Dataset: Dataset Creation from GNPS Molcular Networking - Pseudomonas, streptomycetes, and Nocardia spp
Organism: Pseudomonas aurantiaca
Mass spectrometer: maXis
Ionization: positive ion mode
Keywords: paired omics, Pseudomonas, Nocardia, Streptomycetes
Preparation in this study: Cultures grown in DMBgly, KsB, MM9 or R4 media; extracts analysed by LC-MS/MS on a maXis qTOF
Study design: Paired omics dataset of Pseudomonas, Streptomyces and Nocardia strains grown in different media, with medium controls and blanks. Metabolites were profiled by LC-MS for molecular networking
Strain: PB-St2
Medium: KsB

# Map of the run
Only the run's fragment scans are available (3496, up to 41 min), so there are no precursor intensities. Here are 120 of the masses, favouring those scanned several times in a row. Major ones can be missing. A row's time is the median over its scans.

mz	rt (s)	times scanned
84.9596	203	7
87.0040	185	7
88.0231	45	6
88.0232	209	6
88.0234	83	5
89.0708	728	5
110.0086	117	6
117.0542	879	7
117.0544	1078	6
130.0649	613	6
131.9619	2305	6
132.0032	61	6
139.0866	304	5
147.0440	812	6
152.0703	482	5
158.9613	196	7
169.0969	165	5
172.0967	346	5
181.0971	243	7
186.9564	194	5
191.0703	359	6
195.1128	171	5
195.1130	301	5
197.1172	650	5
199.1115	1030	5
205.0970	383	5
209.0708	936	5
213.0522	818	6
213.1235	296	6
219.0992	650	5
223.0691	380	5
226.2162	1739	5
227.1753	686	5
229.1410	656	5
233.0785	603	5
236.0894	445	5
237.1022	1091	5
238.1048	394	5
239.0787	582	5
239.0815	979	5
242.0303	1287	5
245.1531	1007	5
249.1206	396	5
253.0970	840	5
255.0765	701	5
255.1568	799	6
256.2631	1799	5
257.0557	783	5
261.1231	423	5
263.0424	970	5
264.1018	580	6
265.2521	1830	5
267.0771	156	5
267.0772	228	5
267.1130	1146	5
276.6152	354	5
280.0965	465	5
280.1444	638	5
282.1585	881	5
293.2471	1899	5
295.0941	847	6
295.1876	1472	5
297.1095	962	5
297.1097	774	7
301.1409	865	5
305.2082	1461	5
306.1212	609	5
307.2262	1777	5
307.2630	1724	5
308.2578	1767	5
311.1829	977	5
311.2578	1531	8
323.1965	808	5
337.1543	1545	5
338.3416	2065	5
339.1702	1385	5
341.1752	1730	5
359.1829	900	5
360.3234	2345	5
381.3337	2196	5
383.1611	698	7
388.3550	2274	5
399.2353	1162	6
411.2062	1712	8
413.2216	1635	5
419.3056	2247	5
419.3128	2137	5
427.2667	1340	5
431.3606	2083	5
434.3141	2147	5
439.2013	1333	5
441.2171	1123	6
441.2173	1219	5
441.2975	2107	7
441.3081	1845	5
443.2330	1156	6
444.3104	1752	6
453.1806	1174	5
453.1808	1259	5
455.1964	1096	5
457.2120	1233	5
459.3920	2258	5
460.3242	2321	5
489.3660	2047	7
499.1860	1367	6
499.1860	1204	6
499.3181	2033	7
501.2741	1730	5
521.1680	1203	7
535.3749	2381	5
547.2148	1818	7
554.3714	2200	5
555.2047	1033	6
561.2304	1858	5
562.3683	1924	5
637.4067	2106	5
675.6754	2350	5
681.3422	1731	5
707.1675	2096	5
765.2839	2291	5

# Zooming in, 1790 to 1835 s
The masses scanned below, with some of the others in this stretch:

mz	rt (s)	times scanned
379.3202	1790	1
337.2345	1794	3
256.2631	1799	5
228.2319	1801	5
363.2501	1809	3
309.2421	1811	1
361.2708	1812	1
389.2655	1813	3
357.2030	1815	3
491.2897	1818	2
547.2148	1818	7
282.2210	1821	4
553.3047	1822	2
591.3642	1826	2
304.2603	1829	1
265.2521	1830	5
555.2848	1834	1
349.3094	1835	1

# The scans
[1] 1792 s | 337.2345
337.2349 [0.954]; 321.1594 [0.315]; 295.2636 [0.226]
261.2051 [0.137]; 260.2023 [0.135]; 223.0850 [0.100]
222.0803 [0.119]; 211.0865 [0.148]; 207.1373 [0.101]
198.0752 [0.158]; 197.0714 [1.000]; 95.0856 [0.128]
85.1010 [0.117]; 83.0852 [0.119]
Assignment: Composition C18H34NaO4+; not identified further. A better scan would help confirm this. Some main peaks are unassigned, so the spectrum may be mixed.

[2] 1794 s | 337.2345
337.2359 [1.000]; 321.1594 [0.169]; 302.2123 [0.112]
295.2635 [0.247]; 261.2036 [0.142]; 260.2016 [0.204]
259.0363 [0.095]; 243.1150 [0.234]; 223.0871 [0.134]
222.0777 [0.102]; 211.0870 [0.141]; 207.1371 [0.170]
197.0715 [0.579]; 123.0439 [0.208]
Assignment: Composition C18H34NaO4+; not identified further. A better scan would help confirm this. Some main peaks are unassigned, so the spectrum may be mixed.

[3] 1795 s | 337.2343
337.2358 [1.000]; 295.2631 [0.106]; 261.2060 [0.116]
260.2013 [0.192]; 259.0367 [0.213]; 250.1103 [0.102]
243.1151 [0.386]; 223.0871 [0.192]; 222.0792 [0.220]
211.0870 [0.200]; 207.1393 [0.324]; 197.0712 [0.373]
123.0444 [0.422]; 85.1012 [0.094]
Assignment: By mass alone: 123.0444 C7H7O2+, 85.1012 C6H13+. Formula: undetermined. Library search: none.

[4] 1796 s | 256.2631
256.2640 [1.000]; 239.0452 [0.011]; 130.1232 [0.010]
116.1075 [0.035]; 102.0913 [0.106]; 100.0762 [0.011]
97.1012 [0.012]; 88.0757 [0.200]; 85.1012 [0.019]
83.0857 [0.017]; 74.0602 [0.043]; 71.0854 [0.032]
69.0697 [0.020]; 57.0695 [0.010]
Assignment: [M+H]+, C16H33NO, CCCCCCCCCCCCCCCC(N)=O, Palmitamide [level 2] Branching and double-bond position are not determined by this spectrum. (Fatty Acyls).
Annotated peaks:
- 57.0695 C4H9+
- 69.0697 C5H9+
- 71.0854 C5H11+
- 74.0602 C3H8NO+
- 83.0857 C6H11+
- 85.1012 C6H13+
- 88.0757 C4H10NO+
- 97.1012 C7H13+
- 100.0762 C5H10NO+
- 102.0913 C5H12NO+
- 116.1075 C6H14NO+
- 130.1232 C7H16NO+
- 256.2640 precursor

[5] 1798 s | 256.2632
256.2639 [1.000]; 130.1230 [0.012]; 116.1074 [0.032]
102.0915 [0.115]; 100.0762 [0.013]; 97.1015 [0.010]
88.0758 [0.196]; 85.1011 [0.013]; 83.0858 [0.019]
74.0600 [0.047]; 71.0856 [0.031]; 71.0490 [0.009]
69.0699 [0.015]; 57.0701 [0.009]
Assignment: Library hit: Palmitamide; C16H33NO; [M+H]+; CCCCCCCCCCCCCCCC(N)=O. Shorthand FA 16:0 amide. Chain, branch and double-bond positions are not determined.
Annotated peaks:
- 57.0701 C4H9+
- 69.0699 C5H9+
- 71.0490 C4H7O+
- 71.0856 C5H11+
- 74.0600 C3H8NO+
- 83.0858 C6H11+
- 85.1011 C6H13+
- 88.0758 C4H10NO+
- 97.1015 C7H13+
- 100.0762 C5H10NO+
- 102.0915 C5H12NO+
- 116.1074 C6H14NO+
- 130.1230 C7H16NO+
- 256.2639 precursor

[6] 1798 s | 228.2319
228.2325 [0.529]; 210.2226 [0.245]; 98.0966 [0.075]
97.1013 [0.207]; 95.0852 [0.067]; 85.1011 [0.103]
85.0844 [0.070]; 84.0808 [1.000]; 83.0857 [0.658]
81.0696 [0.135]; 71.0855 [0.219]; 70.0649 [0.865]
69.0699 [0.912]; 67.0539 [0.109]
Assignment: Likely formula C14H29NO ([M+H]+, ion C14H30NO+).
Chance of each structure for C14H29NO [M+H]+:
- N-tetradecylidenehydroxylamine, CCCCCCCCCCCCCC=NO (0.14)
- something else (0.86)
Annotated peaks:
- 67.0539 C5H7+
- 69.0699 C5H9+
- 70.0649 C4H8N+
- 71.0855 C5H11+
- 81.0696 C6H9+
- 83.0857 C6H11+
- 84.0808 C5H10N+
- 85.1011 C6H13+
- 95.0852 C7H11+
- 97.1013 C7H13+
- 98.0966 C6H12N+
- 210.2226 C14H28N+ (H2O lost)
- 228.2325 precursor

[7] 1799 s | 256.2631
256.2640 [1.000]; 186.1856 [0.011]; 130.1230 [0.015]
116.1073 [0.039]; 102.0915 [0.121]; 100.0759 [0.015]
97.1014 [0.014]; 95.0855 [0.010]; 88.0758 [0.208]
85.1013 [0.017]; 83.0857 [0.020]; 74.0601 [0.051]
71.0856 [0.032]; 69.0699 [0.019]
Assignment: Level 2: Palmitamide | C16H33NO | [M+H]+ | CCCCCCCCCCCCCCCC(N)=O Branching and double-bond position are not determined by this spectrum.
Annotated peaks:
- 69.0699 C5H9+
- 71.0856 C5H11+
- 74.0601 C3H8NO+
- 83.0857 C6H11+
- 85.1013 C6H13+
- 88.0758 C4H10NO+
- 97.1014 C7H13+
- 100.0759 C5H10NO+
- 102.0915 C5H12NO+
- 116.1073 C6H14NO+
- 130.1230 C7H16NO+
- 186.1856 C11H24NO+ (C5H10 lost)
- 256.2640 precursor

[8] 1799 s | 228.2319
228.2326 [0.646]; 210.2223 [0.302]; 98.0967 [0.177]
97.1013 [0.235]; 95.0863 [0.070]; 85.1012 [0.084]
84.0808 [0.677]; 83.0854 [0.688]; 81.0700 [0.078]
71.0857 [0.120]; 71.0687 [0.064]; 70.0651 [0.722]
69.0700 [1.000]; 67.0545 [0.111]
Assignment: Likely formula C14H29NO ([M+H]+, ion C14H30NO+).
Annotated peaks:
- 67.0545 C5H7+
- 69.0700 C5H9+
- 70.0651 C4H8N+
- 71.0857 C5H11+
- 81.0700 C6H9+
- 83.0854 C6H11+
- 84.0808 C5H10N+
- 85.1012 C6H13+
- 95.0863 C7H11+
- 97.1013 C7H13+
- 98.0967 C6H12N+
- 210.2223 C14H28N+ (H2O lost)
- 228.2326 precursor

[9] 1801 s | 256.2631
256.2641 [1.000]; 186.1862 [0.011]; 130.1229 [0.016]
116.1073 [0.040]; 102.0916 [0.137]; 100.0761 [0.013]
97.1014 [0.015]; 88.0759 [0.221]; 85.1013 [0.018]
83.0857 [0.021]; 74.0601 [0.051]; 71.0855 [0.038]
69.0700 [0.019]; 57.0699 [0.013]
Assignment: Level 2: Palmitamide | C16H33NO | [M+H]+ | CCCCCCCCCCCCCCCC(N)=O Chain, branch and double-bond positions are not determined. (Lipids and lipid-like molecules / Fatty Acyls).
Annotated peaks:
- 57.0699 C4H9+
- 69.0700 C5H9+
- 71.0855 C5H11+
- 74.0601 C3H8NO+
- 83.0857 C6H11+
- 85.1013 C6H13+
- 88.0759 C4H10NO+
- 97.1014 C7H13+
- 100.0761 C5H10NO+
- 102.0916 C5H12NO+
- 116.1073 C6H14NO+
- 130.1229 C7H16NO+
- 186.1862 C11H24NO+ (C5H10 lost)
- 256.2641 precursor

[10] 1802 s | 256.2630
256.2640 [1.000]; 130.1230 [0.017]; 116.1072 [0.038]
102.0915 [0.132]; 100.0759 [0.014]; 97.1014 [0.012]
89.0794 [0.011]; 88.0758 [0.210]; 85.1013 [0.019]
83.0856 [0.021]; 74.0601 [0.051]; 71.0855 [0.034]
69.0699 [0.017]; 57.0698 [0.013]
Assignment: Neutral formula C16H33NO ([M+H]+); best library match Palmitamide, SMILES CCCCCCCCCCCCCCCC(N)=O. Lipid shorthand: FA 16:0 amide. The spectrum does not place double bonds or branches. Belongs to Lipids and lipid-like molecules / Fatty Acyls.
Annotated peaks:
- 57.0698 C4H9+
- 69.0699 C5H9+
- 71.0855 C5H11+
- 74.0601 C3H8NO+
- 83.0856 C6H11+
- 85.1013 C6H13+
- 88.0758 C4H10NO+
- 97.1014 C7H13+
- 100.0759 C5H10NO+
- 102.0915 C5H12NO+
- 116.1072 C6H14NO+
- 130.1230 C7H16NO+
- 256.2640 precursor

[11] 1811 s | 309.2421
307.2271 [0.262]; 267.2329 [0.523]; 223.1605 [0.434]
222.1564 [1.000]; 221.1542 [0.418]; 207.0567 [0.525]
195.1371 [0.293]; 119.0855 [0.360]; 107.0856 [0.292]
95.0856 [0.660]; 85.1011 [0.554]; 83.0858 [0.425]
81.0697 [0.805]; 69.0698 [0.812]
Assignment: Composition C19H33O3+; not identified further.
Annotated peaks:
- 69.0698 C5H9+
- 81.0697 C6H9+
- 83.0858 C6H11+
- 85.1011 C6H13+
- 95.0856 C7H11+
- 107.0856 C8H11+
- 119.0855 C9H11+
- 221.1542 C14H21O2+ (C5H12O lost)
- 267.2329 C17H31O2+ (C2H2O lost)

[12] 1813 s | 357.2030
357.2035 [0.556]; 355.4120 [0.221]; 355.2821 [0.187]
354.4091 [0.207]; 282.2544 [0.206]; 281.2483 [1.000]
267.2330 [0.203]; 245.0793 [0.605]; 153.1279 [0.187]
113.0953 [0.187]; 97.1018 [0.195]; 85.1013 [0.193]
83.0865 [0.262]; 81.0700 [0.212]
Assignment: Likely formula C20H30O4 ([M+Na]+, ion C20H30NaO4+).

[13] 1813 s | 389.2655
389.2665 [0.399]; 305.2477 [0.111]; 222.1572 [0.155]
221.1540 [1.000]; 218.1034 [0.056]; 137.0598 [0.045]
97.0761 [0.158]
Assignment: By mass alone: 97.0761 C5H9N2+. Ranked ion formulas (unconfirmed): C20H33N6O2+ 0.12. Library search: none.

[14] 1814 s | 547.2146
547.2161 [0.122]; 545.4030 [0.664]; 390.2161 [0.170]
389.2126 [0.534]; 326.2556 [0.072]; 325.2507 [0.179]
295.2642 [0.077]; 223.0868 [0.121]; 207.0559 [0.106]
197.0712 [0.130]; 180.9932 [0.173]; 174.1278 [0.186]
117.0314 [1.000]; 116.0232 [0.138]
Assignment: Likely formula C27H40O6S2 ([M+Na]+, ion C27H40NaO6S2+). A better scan would help confirm this.
Chance of each structure for C27H40O6S2 [M+Na]+:
- diphenyl pentadecane-1,1-disulfonate, CCCCCCCCCCCCCCC(S(=O)(=O)Oc1ccccc1)S(=O)(=O)Oc1ccccc1 (0.39)
- something else (0.61)
Annotated peaks:
- 116.0232 C6H5NaO+•
- 117.0314 C6H6NaO+
- 180.9932 C6H6NaO3S+
- 295.2642 C19H35O2+
- 325.2507 C21H34NaO+
- 547.2161 precursor

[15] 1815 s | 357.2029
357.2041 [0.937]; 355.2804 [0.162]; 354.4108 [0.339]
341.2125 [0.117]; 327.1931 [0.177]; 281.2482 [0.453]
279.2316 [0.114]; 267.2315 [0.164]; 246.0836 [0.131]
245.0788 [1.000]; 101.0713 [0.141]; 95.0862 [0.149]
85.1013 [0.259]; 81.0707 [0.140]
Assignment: Likely formula C20H30O4 ([M+Na]+, ion C20H30NaO4+).

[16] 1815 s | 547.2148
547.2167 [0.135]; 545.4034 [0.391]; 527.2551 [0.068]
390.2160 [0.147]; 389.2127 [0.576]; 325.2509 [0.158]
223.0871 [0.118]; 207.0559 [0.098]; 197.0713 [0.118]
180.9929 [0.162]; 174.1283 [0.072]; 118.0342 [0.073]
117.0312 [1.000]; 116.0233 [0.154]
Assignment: Likely formula C27H40O6S2 ([M+Na]+, ion C27H40NaO6S2+). A better scan would help confirm this.
Chance of each structure for C27H40O6S2 [M+Na]+:
- diphenyl pentadecane-1,1-disulfonate, CCCCCCCCCCCCCCC(S(=O)(=O)Oc1ccccc1)S(=O)(=O)Oc1ccccc1 (0.39)
- something else (0.61)
Annotated peaks:
- 116.0233 C6H5NaO+•
- 117.0312 C6H6NaO+
- 180.9929 C6H6NaO3S+
- 325.2509 C21H34NaO+
- 547.2167 precursor

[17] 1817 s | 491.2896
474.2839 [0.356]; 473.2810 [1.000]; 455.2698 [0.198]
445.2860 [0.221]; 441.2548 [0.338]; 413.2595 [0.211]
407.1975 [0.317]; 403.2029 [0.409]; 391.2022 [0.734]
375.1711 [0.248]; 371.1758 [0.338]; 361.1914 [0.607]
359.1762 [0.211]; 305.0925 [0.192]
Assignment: Tentative composition C30H39N2O4+.
Annotated peaks:
- 305.0925 C18H13N2O3+
- 359.1762 C23H23N2O2+
- 361.1914 C23H25N2O2+
- 375.1711 C23H23N2O3+
- 391.2022 C24H27N2O3+
- 403.2029 C25H27N2O3+ (C5H12O lost)
- 407.1975 C24H27N2O4+ (C6H12 lost)
- 413.2595 C28H33N2O+ (C2H6O3 lost)
- 441.2548 C29H33N2O2+
- 445.2860 C29H37N2O2+ (CH2O2 lost)
- 455.2698 C30H35N2O2+ (2 H2O lost)
- 473.2810 C30H37N2O3+ (H2O lost)

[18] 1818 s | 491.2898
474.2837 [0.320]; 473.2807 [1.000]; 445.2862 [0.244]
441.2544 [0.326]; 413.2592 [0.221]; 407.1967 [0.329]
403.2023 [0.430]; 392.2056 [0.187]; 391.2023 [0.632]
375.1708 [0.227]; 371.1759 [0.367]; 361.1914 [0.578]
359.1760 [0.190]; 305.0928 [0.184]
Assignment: Tentative composition C30H39N2O4+.
Annotated peaks:
- 305.0928 C18H13N2O3+
- 359.1760 C23H23N2O2+
- 361.1914 C23H25N2O2+
- 375.1708 C23H23N2O3+
- 391.2023 C24H27N2O3+
- 403.2023 C25H27N2O3+ (C5H12O lost)
- 407.1967 C24H27N2O4+ (C6H12 lost)
- 413.2592 C28H33N2O+ (C2H6O3 lost)
- 441.2544 C29H33N2O2+
- 445.2862 C29H37N2O2+ (CH2O2 lost)
- 473.2807 C30H37N2O3+ (H2O lost)

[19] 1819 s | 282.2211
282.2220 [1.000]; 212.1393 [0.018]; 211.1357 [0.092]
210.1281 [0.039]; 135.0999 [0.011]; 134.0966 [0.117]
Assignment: Likely formula C20H27N ([M+H]+, ion C20H28N+). Class: Benzene and substituted derivatives.
Chance of each structure for C20H27N [M+H]+:
- N-phenyl-4-(2,4,4-trimethylpentan-2-yl)aniline, CC(C)(C)CC(C)(C)c1ccc(Nc2ccccc2)cc1 (0.32)
- DBDPA, CC(C)(C)c1ccc(Nc2ccc(C(C)(C)C)cc2)cc1 (0.04)
- something else (0.64)
Annotated peaks:
- 134.0966 C9H12N+
- 210.1281 C15H16N+ (C5H12 lost)
- 211.1357 C15H17N+•
- 282.2220 precursor

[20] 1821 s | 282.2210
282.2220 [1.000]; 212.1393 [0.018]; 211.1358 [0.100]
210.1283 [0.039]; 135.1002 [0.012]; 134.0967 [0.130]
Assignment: Likely formula C20H27N ([M+H]+, ion C20H28N+). Class: Benzene and substituted derivatives.
Chance of each structure for C20H27N [M+H]+:
- N-phenyl-4-(2,4,4-trimethylpentan-2-yl)aniline, CC(C)(C)CC(C)(C)c1ccc(Nc2ccccc2)cc1 (0.32)
- DBDPA, CC(C)(C)c1ccc(Nc2ccc(C(C)(C)C)cc2)cc1 (0.04)
- something else (0.64)
Annotated peaks:
- 134.0967 C9H12N+
- 210.1283 C15H16N+ (C5H12 lost)
- 211.1358 C15H17N+•
- 282.2220 precursor

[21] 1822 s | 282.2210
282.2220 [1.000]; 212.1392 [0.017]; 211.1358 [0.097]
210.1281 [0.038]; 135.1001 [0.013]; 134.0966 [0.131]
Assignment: Likely formula C20H27N ([M+H]+, ion C20H28N+). Class: Benzene and substituted derivatives.
Chance of each structure for C20H27N [M+H]+:
- N-phenyl-4-(2,4,4-trimethylpentan-2-yl)aniline, CC(C)(C)CC(C)(C)c1ccc(Nc2ccccc2)cc1 (0.32)
- DBDPA, CC(C)(C)c1ccc(Nc2ccc(C(C)(C)C)cc2)cc1 (0.04)
- something else (0.64)
Annotated peaks:
- 134.0966 C9H12N+
- 210.1281 C15H16N+ (C5H12 lost)
- 211.1358 C15H17N+•
- 282.2220 precursor

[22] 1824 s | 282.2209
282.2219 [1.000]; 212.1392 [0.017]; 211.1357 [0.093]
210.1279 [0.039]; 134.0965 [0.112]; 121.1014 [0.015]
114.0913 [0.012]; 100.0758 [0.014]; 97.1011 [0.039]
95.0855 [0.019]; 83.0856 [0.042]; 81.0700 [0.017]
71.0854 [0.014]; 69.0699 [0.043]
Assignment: Composition C20H28N+; not identified further. A better scan would help confirm this.
Chance of each structure for C20H27N [M+H]+:
- N-phenyl-4-(2,4,4-trimethylpentan-2-yl)aniline, CC(C)(C)CC(C)(C)c1ccc(Nc2ccccc2)cc1 (0.13)
- 4-(2-methylheptan-2-yl)-N-phenylaniline, CCCCCC(C)(C)c1ccc(Nc2ccccc2)cc1 (0.04)
- something else (0.83)
Annotated peaks:
- 69.0699 C5H9+
- 71.0854 C5H11+
- 81.0700 C6H9+
- 83.0856 C6H11+
- 95.0855 C7H11+
- 97.1011 C7H13+
- 121.1014 C9H13+
- 134.0965 C9H12N+
- 210.1279 C15H16N+ (C5H12 lost)
- 211.1357 C15H17N+•
- 282.2219 precursor

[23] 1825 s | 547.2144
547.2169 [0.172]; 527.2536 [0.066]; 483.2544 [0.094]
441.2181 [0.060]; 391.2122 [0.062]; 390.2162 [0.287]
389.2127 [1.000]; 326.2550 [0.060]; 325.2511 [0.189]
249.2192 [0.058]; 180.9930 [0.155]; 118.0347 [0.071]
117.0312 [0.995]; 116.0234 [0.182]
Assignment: Likely formula C27H40O6S2 ([M+Na]+, ion C27H40NaO6S2+).
Chance of each structure for C27H40O6S2 [M+Na]+:
- diphenyl pentadecane-1,1-disulfonate, CCCCCCCCCCCCCCC(S(=O)(=O)Oc1ccccc1)S(=O)(=O)Oc1ccccc1 (0.49)
- something else (0.51)
Annotated peaks:
- 116.0234 C6H5NaO+•
- 117.0312 C6H6NaO+
- 180.9930 C6H6NaO3S+
- 249.2192 C15H30NaO+
- 325.2511 C21H34NaO+
- 483.2544 C27H40NaO4S+ (O2S lost)
- 547.2169 precursor

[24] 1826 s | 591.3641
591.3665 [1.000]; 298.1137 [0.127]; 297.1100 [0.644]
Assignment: Tentative composition C35H52NaO6+.
Annotated peaks:
- 297.1100 C16H18NaO4+
- 591.3665 precursor

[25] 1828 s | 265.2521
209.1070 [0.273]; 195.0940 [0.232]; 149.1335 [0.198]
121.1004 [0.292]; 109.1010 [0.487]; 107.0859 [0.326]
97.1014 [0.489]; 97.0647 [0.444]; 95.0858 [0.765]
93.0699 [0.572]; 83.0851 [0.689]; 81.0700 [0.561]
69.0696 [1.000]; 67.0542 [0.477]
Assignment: Composition C18H33O+; not identified further.
Annotated peaks:
- 67.0542 C5H7+
- 69.0696 C5H9+
- 81.0700 C6H9+
- 83.0851 C6H11+
- 93.0699 C7H9+
- 95.0858 C7H11+
- 97.0647 C6H9O+
- 97.1014 C7H13+
- 107.0859 C8H11+
- 109.1010 C8H13+
- 149.1335 C11H17+

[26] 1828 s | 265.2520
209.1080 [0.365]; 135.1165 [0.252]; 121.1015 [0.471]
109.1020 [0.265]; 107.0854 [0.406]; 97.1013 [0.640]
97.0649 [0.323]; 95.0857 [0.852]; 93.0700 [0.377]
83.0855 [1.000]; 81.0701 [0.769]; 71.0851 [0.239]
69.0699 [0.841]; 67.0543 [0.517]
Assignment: Composition C18H33O+; not identified further. Class: Fatty Acyls.
Annotated peaks:
- 67.0543 C5H7+
- 69.0699 C5H9+
- 71.0851 C5H11+
- 81.0701 C6H9+
- 83.0855 C6H11+
- 93.0700 C7H9+
- 95.0857 C7H11+
- 97.0649 C6H9O+
- 97.1013 C7H13+
- 107.0854 C8H11+
- 109.1020 C8H13+
- 121.1015 C9H13+
- 135.1165 C10H15+

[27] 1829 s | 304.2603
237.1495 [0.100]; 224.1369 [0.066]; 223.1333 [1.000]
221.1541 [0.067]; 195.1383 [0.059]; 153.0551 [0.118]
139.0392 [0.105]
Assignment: Tentative composition C18H35NNaO+. This ion alone may not settle the call. Some main peaks are unassigned, so the spectrum may be mixed.

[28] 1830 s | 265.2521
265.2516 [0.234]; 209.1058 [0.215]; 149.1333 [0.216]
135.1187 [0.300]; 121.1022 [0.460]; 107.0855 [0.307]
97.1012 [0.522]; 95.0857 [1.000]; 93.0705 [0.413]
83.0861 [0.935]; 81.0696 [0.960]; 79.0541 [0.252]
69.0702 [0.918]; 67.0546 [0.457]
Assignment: Composition C18H33O+; not identified further. Class: Fatty Acyls.
Annotated peaks:
- 67.0546 C5H7+
- 69.0702 C5H9+
- 79.0541 C6H7+
- 81.0696 C6H9+
- 83.0861 C6H11+
- 93.0705 C7H9+
- 95.0857 C7H11+
- 97.1012 C7H13+
- 107.0855 C8H11+
- 121.1022 C9H13+
- 149.1333 C11H17+
- 265.2516 precursor

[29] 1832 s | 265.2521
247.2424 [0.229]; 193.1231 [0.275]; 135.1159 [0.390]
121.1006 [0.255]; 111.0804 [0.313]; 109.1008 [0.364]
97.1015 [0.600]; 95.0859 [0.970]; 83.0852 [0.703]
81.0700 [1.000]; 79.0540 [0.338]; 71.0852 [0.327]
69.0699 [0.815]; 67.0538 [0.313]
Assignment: Level 4: C18H33O+.
Annotated peaks:
- 67.0538 C5H7+
- 69.0699 C5H9+
- 71.0852 C5H11+
- 79.0540 C6H7+
- 81.0700 C6H9+
- 83.0852 C6H11+
- 95.0859 C7H11+
- 97.1015 C7H13+
- 109.1008 C8H13+
- 111.0804 C7H11O+
- 121.1006 C9H13+
- 247.2424 C18H31+ (H2O lost)

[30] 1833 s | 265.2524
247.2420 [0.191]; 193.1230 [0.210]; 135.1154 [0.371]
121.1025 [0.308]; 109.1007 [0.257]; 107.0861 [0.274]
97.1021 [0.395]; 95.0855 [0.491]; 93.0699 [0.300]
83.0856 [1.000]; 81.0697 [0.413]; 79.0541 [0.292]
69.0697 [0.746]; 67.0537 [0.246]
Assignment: Composition C18H33O+; not identified further. Class: Fatty Acyls.
Annotated peaks:
- 67.0537 C5H7+
- 69.0697 C5H9+
- 79.0541 C6H7+
- 81.0697 C6H9+
- 83.0856 C6H11+
- 93.0699 C7H9+
- 95.0855 C7H11+
- 97.1021 C7H13+
- 107.0861 C8H11+
- 109.1007 C8H13+
- 247.2420 C18H31+ (H2O lost)

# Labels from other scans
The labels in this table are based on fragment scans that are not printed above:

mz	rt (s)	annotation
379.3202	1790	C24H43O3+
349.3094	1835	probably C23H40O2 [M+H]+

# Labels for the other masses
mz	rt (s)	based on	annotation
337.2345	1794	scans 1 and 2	probably C18H34NaO4+ (the spectrum may be mixed)
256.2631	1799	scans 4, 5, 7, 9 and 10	putatively Palmitamide or an isomer, C16H33NO [M+H]+, usually a lab contaminant
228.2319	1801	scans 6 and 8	probably C14H29NO [M+H]+
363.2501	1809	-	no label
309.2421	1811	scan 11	C19H33O3+
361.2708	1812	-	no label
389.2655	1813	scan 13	no label
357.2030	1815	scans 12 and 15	probably C20H30O4 [M+Na]+
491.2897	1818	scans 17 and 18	tentatively C30H39N2O4+
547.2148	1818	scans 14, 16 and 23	probably C27H40O6S2 [M+Na]+
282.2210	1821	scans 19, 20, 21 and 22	probably C20H27N [M+H]+
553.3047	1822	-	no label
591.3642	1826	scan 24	tentatively C35H52NaO6+
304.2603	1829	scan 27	tentatively C18H35NNaO+ (the spectrum may be mixed)
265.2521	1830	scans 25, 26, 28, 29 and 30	C18H33O+
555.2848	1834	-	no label